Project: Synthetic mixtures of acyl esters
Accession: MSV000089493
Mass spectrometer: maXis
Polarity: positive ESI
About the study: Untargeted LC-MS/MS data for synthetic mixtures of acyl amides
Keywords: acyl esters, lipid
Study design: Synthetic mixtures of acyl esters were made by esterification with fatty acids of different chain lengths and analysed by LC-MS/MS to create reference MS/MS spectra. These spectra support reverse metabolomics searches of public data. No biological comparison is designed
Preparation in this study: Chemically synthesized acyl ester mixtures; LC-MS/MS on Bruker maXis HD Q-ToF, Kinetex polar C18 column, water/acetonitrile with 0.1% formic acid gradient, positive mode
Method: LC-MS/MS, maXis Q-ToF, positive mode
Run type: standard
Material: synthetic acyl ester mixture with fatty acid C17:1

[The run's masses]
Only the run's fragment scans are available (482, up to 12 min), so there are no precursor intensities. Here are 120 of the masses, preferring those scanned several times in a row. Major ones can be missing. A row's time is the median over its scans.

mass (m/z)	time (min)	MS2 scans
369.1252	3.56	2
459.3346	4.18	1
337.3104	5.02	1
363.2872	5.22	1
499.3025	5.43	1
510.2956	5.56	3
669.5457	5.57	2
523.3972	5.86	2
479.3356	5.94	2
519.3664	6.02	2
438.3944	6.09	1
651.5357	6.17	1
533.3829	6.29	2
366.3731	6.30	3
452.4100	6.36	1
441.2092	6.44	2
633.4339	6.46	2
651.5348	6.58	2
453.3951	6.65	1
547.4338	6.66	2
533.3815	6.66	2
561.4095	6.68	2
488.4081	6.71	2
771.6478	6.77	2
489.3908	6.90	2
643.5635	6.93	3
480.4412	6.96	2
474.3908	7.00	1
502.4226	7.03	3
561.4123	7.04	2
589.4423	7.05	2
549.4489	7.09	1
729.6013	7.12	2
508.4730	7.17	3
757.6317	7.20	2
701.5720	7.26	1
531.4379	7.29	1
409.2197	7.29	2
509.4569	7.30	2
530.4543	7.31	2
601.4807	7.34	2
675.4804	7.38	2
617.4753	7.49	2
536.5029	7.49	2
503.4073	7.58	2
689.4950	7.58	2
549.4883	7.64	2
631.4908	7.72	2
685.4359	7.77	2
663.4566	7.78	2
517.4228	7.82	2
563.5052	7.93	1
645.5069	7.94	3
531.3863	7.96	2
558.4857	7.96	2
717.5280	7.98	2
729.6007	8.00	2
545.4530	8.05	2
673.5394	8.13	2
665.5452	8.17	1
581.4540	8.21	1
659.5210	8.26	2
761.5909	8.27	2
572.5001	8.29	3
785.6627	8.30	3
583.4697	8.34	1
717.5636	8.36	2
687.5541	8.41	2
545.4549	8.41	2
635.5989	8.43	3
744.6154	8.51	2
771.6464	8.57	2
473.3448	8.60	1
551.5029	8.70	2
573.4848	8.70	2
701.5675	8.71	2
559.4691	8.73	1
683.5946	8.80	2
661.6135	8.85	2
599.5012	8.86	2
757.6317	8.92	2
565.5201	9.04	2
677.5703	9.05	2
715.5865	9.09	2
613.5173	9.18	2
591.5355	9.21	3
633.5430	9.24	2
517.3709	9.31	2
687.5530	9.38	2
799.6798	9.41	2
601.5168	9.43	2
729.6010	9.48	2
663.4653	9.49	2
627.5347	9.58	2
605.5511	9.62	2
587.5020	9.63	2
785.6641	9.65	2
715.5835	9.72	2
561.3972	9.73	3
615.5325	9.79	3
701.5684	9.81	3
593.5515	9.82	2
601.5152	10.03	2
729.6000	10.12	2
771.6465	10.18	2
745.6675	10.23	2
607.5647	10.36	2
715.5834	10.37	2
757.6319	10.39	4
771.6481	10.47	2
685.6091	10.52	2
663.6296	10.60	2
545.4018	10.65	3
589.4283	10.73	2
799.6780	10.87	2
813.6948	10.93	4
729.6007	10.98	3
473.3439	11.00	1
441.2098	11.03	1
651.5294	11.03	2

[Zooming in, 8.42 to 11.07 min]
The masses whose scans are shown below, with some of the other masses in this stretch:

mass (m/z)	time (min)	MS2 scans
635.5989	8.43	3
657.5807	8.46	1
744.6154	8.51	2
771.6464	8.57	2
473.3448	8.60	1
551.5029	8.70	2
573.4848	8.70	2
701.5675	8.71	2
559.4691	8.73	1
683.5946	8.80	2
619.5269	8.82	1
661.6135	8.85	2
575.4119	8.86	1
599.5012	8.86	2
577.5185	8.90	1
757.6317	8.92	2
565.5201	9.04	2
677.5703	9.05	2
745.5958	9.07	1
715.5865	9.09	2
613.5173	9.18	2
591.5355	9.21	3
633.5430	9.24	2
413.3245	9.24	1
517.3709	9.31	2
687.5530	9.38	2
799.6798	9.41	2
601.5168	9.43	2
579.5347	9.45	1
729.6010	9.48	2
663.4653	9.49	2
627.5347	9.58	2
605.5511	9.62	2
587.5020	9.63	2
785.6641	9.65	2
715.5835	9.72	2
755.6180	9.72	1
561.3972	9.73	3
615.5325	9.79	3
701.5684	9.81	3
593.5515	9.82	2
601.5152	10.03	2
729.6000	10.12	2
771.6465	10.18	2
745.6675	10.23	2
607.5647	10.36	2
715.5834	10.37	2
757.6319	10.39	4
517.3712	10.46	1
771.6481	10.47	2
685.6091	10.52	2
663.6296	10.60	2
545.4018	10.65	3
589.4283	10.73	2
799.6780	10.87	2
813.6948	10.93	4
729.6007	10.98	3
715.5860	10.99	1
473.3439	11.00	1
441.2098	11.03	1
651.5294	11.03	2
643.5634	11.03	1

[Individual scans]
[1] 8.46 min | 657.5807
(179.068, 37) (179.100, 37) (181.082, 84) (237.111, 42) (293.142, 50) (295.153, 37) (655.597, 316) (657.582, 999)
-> Best ion formula, uncertain: C41H78NaO4+. Another ion of the same compound would help confirm this.

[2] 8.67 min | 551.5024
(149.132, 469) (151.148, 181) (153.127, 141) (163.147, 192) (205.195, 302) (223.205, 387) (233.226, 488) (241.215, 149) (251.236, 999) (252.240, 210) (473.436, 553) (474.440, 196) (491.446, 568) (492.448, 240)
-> Ion formula C35H67O4+; adduct and structure open. (p = 0.99). Class: Fatty Acyls.
Annotated peaks:
  149.132 = C11H17+
  151.148 = C11H19+
  153.127 = C10H17O+
  163.147 = C12H19+
  205.195 = C15H25+
  223.205 = C15H27O+
  233.226 = C17H29+
  241.215 = C15H29O2+
  251.236 = C17H31O+
  473.436 = C32H57O2+
  491.446 = C32H59O3+ loss of C3H8O

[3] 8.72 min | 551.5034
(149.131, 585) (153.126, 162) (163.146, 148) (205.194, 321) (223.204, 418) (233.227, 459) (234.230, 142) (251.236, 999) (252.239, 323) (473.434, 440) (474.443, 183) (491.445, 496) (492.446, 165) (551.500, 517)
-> Ion formula C35H67O4+; adduct and structure open. (p = 0.99). Class: Fatty Acyls.
Annotated peaks:
  149.131 = C11H17+
  205.194 = C15H25+
  251.236 = C17H31O+
  473.434 = C32H57O2+
  474.443 = C32H58O2+•
  491.445 = C32H59O3+ loss of C3H8O
  551.500 = C35H67O4+ precursor

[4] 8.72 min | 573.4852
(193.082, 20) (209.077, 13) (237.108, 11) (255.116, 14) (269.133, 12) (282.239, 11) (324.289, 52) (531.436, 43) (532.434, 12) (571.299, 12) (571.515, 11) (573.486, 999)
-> Ion formula C35H66NaO4+; adduct and structure open. Another ion of the same compound would help confirm this.

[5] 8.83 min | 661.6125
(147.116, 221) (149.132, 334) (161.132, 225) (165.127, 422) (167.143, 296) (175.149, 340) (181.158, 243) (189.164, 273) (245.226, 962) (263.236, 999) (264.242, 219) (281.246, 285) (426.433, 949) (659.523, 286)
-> Ion formula C43H81O4+; adduct and structure open. (p = 0.91).
Annotated peaks:
  147.116 = C11H15+
  149.132 = C11H17+
  161.132 = C12H17+
  165.127 = C11H17O+
  167.143 = C11H19O+
  181.158 = C12H21O+
  189.164 = C14H21+
  245.226 = C18H29+
  263.236 = C18H31O+

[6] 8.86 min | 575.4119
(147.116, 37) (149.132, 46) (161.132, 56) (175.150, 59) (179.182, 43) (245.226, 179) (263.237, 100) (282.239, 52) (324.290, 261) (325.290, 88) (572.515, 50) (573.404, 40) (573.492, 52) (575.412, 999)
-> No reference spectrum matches. Formula: undetermined. Low-mass fragments fit 149.132 C11H17+, 147.116 C11H15+.

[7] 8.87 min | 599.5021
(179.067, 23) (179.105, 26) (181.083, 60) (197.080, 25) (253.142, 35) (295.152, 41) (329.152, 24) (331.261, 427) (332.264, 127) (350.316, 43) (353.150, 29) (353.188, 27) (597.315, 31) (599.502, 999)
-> C37H68NaO4+; most likely C37H68O4 as [M+Na]+. No structure assigned. Another ion of the same compound would help confirm this. (p = 0.73).
Annotated peaks:
  179.067 = C8H12NaO3+
  179.105 = C9H16NaO2+
  181.083 = C8H14NaO3+
  197.080 = C10H13O4+
  331.261 = C20H36NaO2+
  599.502 = C37H68NaO4+ precursor

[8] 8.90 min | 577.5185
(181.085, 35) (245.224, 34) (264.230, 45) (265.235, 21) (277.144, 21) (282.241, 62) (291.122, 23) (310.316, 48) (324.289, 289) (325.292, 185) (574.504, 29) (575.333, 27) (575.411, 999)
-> Elutes with scan 7, and together they fit one molecule, C37H68O4, as [M+Na]+ there and [M+H]+ here. So this ion is probably C37H69O4+.

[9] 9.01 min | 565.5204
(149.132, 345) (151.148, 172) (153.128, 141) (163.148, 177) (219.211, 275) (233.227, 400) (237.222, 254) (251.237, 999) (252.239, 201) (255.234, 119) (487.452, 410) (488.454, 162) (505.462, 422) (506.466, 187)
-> Ion formula C36H69O4+; adduct and structure open. (p = 0.99). Class: Fatty Acyls.
Annotated peaks:
  149.132 = C11H17+
  151.148 = C11H19+
  153.128 = C10H17O+
  163.148 = C12H19+
  219.211 = C16H27+
  251.237 = C17H31O+
  505.462 = C33H61O3+ loss of C3H8O

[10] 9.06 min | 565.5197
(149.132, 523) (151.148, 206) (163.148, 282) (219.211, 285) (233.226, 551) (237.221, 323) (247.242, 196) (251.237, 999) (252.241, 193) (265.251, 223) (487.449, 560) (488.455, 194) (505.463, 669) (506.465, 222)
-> Ion formula C36H69O4+; adduct and structure open. (p = 0.99). Class: Fatty Acyls.
Annotated peaks:
  149.132 = C11H17+
  151.148 = C11H19+
  163.148 = C12H19+
  219.211 = C16H27+
  233.226 = C17H29+
  237.221 = C16H29O+
  247.242 = C18H31+
  251.237 = C17H31O+
  487.449 = C33H59O2+

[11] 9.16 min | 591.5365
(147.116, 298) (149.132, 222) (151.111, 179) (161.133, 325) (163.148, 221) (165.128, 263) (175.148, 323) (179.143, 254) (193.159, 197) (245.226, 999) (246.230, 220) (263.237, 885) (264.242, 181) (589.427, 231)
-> Ion formula C38H71O4+; adduct and structure open. (p = 0.94). Class: Fatty Acyls.
Annotated peaks:
  147.116 = C11H15+
  149.132 = C11H17+
  151.111 = C10H15O+
  161.133 = C12H17+
  163.148 = C12H19+
  165.128 = C11H17O+
  175.148 = C13H19+
  179.143 = C12H19O+
  193.159 = C13H21O+
  245.226 = C18H29+
  263.237 = C18H31O+

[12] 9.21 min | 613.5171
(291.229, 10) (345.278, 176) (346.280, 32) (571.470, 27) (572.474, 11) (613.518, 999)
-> C38H70NaO4+; most likely C38H70O4 as [M+Na]+. No structure assigned. This scan alone may not settle the call. (p = 0.90).
Annotated peaks:
  291.229 = C17H32NaO2+
  345.278 = C23H37O2+
  571.470 = C35H64NaO4+ loss of C3H6
  613.518 = C38H70NaO4+ precursor
Candidates for C38H70O4 [M+Na]+, with the chance of each:
  Polyoxyethylene dioleate, CCCCCCCCC=CCCCCCCCC(=O)OCCOC(=O)CCCCCCCC=CCCCCCCCC, p=40%
  Coixenolide, CCCCCCC=CCCCCCCCCCC(=O)OC(C)C(C)OC(=O)CCCCCCCC=CCCCCCC, p=5%
  something else, p=55%

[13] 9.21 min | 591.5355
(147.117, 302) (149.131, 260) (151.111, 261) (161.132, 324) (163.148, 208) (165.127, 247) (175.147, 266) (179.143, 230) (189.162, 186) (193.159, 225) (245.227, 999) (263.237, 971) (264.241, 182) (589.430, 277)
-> Elutes with scan 12, and the two masses fit one molecule, C38H70O4, as [M+Na]+ there and [M+H]+ here. The ion is then C38H71O4+.
Annotated peaks:
  147.117 = C11H15+
  149.131 = C11H17+
  151.111 = C10H15O+
  161.132 = C12H17+
  163.148 = C12H19+
  165.127 = C11H17O+
  175.147 = C13H19+
  179.143 = C12H19O+
  193.159 = C13H21O+
  245.227 = C18H29+
  263.237 = C18H31O+

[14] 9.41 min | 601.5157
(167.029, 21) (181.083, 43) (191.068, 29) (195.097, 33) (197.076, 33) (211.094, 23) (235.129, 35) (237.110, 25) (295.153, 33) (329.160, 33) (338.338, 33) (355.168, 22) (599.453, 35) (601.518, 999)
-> Ion formula C37H70NaO4+; adduct and structure open. Another ion of the same compound would help confirm this.

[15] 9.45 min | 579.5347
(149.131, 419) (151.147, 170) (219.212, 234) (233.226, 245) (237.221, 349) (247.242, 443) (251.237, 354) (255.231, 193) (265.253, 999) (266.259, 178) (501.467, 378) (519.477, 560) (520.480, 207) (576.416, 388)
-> Ion formula C37H71O4+; adduct and structure open. (p = 1.00). Class: Fatty Acyls.
Annotated peaks:
  151.147 = C11H19+
  233.226 = C17H29+
  237.221 = C16H29O+
  247.242 = C18H31+
  251.237 = C17H31O+
  255.231 = C16H31O2+
  265.253 = C18H33O+
  501.467 = C34H61O2+
  519.477 = C34H63O3+ loss of C3H8O

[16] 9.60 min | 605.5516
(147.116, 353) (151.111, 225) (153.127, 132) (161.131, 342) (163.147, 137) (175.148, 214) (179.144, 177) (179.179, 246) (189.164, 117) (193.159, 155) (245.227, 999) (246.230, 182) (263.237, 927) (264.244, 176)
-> Ion formula C39H73O4+; adduct and structure open. (p = 0.95). Class: Fatty Acyls.
Annotated peaks:
  147.116 = C11H15+
  151.111 = C10H15O+
  153.127 = C10H17O+
  161.131 = C12H17+
  163.147 = C12H19+
  175.148 = C13H19+
  179.179 = C13H23+
  189.164 = C14H21+
  193.159 = C13H21O+
  245.227 = C18H29+
  263.237 = C18H31O+

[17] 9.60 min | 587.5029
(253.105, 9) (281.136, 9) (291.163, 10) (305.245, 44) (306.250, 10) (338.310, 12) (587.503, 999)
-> Best ion formula, uncertain: C36H68NaO4+. This scan alone may not settle the call.

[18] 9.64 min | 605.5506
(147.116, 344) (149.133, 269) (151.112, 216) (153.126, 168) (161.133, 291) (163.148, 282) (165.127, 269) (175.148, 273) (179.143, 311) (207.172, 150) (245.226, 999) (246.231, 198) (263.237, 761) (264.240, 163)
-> Ion formula C39H73O4+; adduct and structure open. (p = 0.95). Class: Fatty Acyls.
Annotated peaks:
  147.116 = C11H15+
  149.133 = C11H17+
  151.112 = C10H15O+
  153.126 = C10H17O+
  161.133 = C12H17+
  163.148 = C12H19+
  165.127 = C11H17O+
  175.148 = C13H19+
  179.143 = C12H19O+
  245.226 = C18H29+
  263.237 = C18H31O+

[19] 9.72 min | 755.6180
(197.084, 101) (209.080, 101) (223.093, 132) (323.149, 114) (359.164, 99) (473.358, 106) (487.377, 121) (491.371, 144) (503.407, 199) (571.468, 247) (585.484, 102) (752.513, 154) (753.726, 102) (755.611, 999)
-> Best ion formula, uncertain: C46H84NaO6+. This scan alone may not settle the call. (p = 0.72).
Annotated peaks:
  209.080 = C11H13O4+
  223.093 = C10H16NaO4+
  473.358 = C28H50NaO4+
  487.377 = C31H51O4+
  571.468 = C35H64NaO4+
  585.484 = C36H66NaO4+
  755.611 = C46H84NaO6+ precursor

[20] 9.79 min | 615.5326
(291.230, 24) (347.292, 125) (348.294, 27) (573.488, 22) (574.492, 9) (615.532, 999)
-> Best ion formula, uncertain: C38H72NaO4+. This scan alone may not settle the call. (p = 0.80).
Annotated peaks:
  347.292 = C21H40NaO2+
  615.532 = C38H72NaO4+ precursor

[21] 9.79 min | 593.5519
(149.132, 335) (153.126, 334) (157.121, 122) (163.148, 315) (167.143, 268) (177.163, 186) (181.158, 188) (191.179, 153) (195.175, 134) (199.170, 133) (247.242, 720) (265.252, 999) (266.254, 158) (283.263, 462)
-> Ion formula C38H73O4+; adduct and structure open. (p = 0.98). Class: Fatty Acyls.
Annotated peaks:
  149.132 = C11H17+
  153.126 = C10H17O+
  157.121 = C9H17O2+
  163.148 = C12H19+
  167.143 = C11H19O+
  177.163 = C13H21+
  181.158 = C12H21O+
  191.179 = C14H23+
  195.175 = C13H23O+
  247.242 = C18H31+
  265.252 = C18H33O+
  283.263 = C18H35O2+

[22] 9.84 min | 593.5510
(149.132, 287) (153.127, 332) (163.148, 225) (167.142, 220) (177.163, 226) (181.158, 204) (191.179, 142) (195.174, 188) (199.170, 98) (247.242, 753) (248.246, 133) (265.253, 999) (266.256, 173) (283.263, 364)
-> Ion formula C38H73O4+; adduct and structure open. (p = 0.98). Class: Fatty Acyls.
Annotated peaks:
  149.132 = C11H17+
  153.127 = C10H17O+
  163.148 = C12H19+
  167.142 = C11H19O+
  177.163 = C13H21+
  181.158 = C12H21O+
  191.179 = C14H23+
  195.174 = C13H23O+
  199.170 = C12H23O2+
  247.242 = C18H31+
  265.253 = C18H33O+
  283.263 = C18H35O2+

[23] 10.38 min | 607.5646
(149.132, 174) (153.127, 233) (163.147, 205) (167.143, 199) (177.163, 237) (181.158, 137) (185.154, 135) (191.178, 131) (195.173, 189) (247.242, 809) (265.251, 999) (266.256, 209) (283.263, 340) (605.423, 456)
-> Best ion formula, uncertain: C39H75O4+. (p = 0.68).
Annotated peaks:
  149.132 = C11H17+
  153.127 = C10H17O+
  167.143 = C11H19O+
  177.163 = C13H21+
  181.158 = C12H21O+
  185.154 = C11H21O2+
  195.173 = C13H23O+
  247.242 = C18H31+
  283.263 = C18H35O2+

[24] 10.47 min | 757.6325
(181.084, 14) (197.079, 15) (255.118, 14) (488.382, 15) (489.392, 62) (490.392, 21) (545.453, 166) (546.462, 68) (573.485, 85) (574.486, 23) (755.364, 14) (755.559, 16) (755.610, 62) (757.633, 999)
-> Best ion formula, uncertain: C46H86NaO6+.
Annotated peaks:
  181.084 = C8H14NaO3+
  197.079 = C8H14NaO4+
  489.392 = C29H54NaO4+
  545.453 = C33H62NaO4+
  573.485 = C35H66NaO4+
  757.633 = C46H86NaO6+ precursor

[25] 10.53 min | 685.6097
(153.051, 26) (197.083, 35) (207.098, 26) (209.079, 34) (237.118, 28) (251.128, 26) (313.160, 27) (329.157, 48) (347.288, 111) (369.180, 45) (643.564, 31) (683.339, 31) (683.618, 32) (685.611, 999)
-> Best ion formula, uncertain: C43H82NaO4+. This scan alone may not settle the call.

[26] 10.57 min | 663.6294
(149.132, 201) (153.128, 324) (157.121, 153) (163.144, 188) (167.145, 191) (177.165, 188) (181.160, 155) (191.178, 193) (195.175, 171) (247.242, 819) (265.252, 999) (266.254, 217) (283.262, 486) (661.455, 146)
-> Ion formula C43H83O4+; adduct and structure open. (p = 0.98). Class: Fatty Acyls.
Annotated peaks:
  149.132 = C11H17+
  195.175 = C13H23O+
  247.242 = C18H31+
  265.252 = C18H33O+
  283.262 = C18H35O2+

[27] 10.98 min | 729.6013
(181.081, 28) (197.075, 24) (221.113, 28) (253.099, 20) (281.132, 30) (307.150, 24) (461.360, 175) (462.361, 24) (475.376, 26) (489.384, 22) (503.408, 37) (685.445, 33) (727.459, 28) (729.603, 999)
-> Best ion formula, uncertain: C46H81O6+. This scan alone may not settle the call.

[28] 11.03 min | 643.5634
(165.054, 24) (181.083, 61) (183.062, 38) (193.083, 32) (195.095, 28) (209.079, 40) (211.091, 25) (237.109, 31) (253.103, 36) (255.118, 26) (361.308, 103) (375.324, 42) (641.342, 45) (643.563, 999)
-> Ion formula C40H76NaO4+; adduct and structure open. This scan alone may not settle the call.

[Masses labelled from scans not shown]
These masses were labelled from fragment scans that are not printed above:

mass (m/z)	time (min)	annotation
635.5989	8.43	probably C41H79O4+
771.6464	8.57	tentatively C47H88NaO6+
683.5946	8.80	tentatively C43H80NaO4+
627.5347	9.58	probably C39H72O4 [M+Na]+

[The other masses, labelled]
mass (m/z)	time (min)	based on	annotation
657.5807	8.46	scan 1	tentatively C41H78NaO4+
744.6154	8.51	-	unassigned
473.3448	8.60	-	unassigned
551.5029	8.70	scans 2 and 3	C35H67O4+
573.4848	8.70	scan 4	probably C35H66NaO4+
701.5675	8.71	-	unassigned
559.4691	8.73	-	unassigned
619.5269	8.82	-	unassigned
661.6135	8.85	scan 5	C43H81O4+
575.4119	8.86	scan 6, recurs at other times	unassigned (perhaps background, or a peak's tail)
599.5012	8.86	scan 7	probably C37H68O4 [M+Na]+
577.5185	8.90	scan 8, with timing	probably [M+H]+ of the molecule that gives 599.5012 (C37H68O4)
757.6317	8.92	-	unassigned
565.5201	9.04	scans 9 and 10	C36H69O4+
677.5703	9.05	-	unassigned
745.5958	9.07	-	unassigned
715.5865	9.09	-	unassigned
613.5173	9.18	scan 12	probably C38H70O4 [M+Na]+
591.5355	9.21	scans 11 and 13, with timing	probably [M+H]+ of the molecule that gives 613.5173 (C38H70O4)
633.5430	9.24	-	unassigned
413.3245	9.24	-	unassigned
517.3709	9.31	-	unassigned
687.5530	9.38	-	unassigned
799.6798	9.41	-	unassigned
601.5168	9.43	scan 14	probably C37H70NaO4+
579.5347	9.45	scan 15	C37H71O4+
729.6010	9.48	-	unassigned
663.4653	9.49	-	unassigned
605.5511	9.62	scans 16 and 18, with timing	probably [M+H]+ of the molecule that gives 627.5347 (C39H72O4)
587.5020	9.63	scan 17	tentatively C36H68NaO4+
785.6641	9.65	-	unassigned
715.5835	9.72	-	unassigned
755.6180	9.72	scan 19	tentatively C46H84NaO6+
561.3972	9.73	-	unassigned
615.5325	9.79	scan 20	tentatively C38H72NaO4+
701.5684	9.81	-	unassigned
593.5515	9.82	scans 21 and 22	C38H73O4+
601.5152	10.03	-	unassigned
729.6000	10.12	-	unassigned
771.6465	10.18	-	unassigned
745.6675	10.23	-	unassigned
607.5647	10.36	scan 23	tentatively C39H75O4+
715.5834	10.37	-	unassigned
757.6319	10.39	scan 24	tentatively C46H86NaO6+
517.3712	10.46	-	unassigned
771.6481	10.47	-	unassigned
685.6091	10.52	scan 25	tentatively C43H82NaO4+
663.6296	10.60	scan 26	C43H83O4+
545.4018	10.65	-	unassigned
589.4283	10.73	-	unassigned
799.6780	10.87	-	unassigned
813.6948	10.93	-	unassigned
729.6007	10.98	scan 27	tentatively C46H81O6+
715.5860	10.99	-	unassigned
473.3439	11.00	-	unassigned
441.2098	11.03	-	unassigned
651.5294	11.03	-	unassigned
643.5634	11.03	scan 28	probably C40H76NaO4+

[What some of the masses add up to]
- At 8.86 min, 2 masses probably come from one molecule, C37H68O4: 599.5012 [M+Na]+ and 577.5185 [M+H]+.
- At 9.18 min, 2 masses probably come from one molecule, C38H70O4: 613.5173 [M+Na]+ and 591.5355 [M+H]+.
- At 9.58 min, 2 masses probably come from one molecule, C39H72O4: 627.5347 [M+Na]+ and 605.5511 [M+H]+.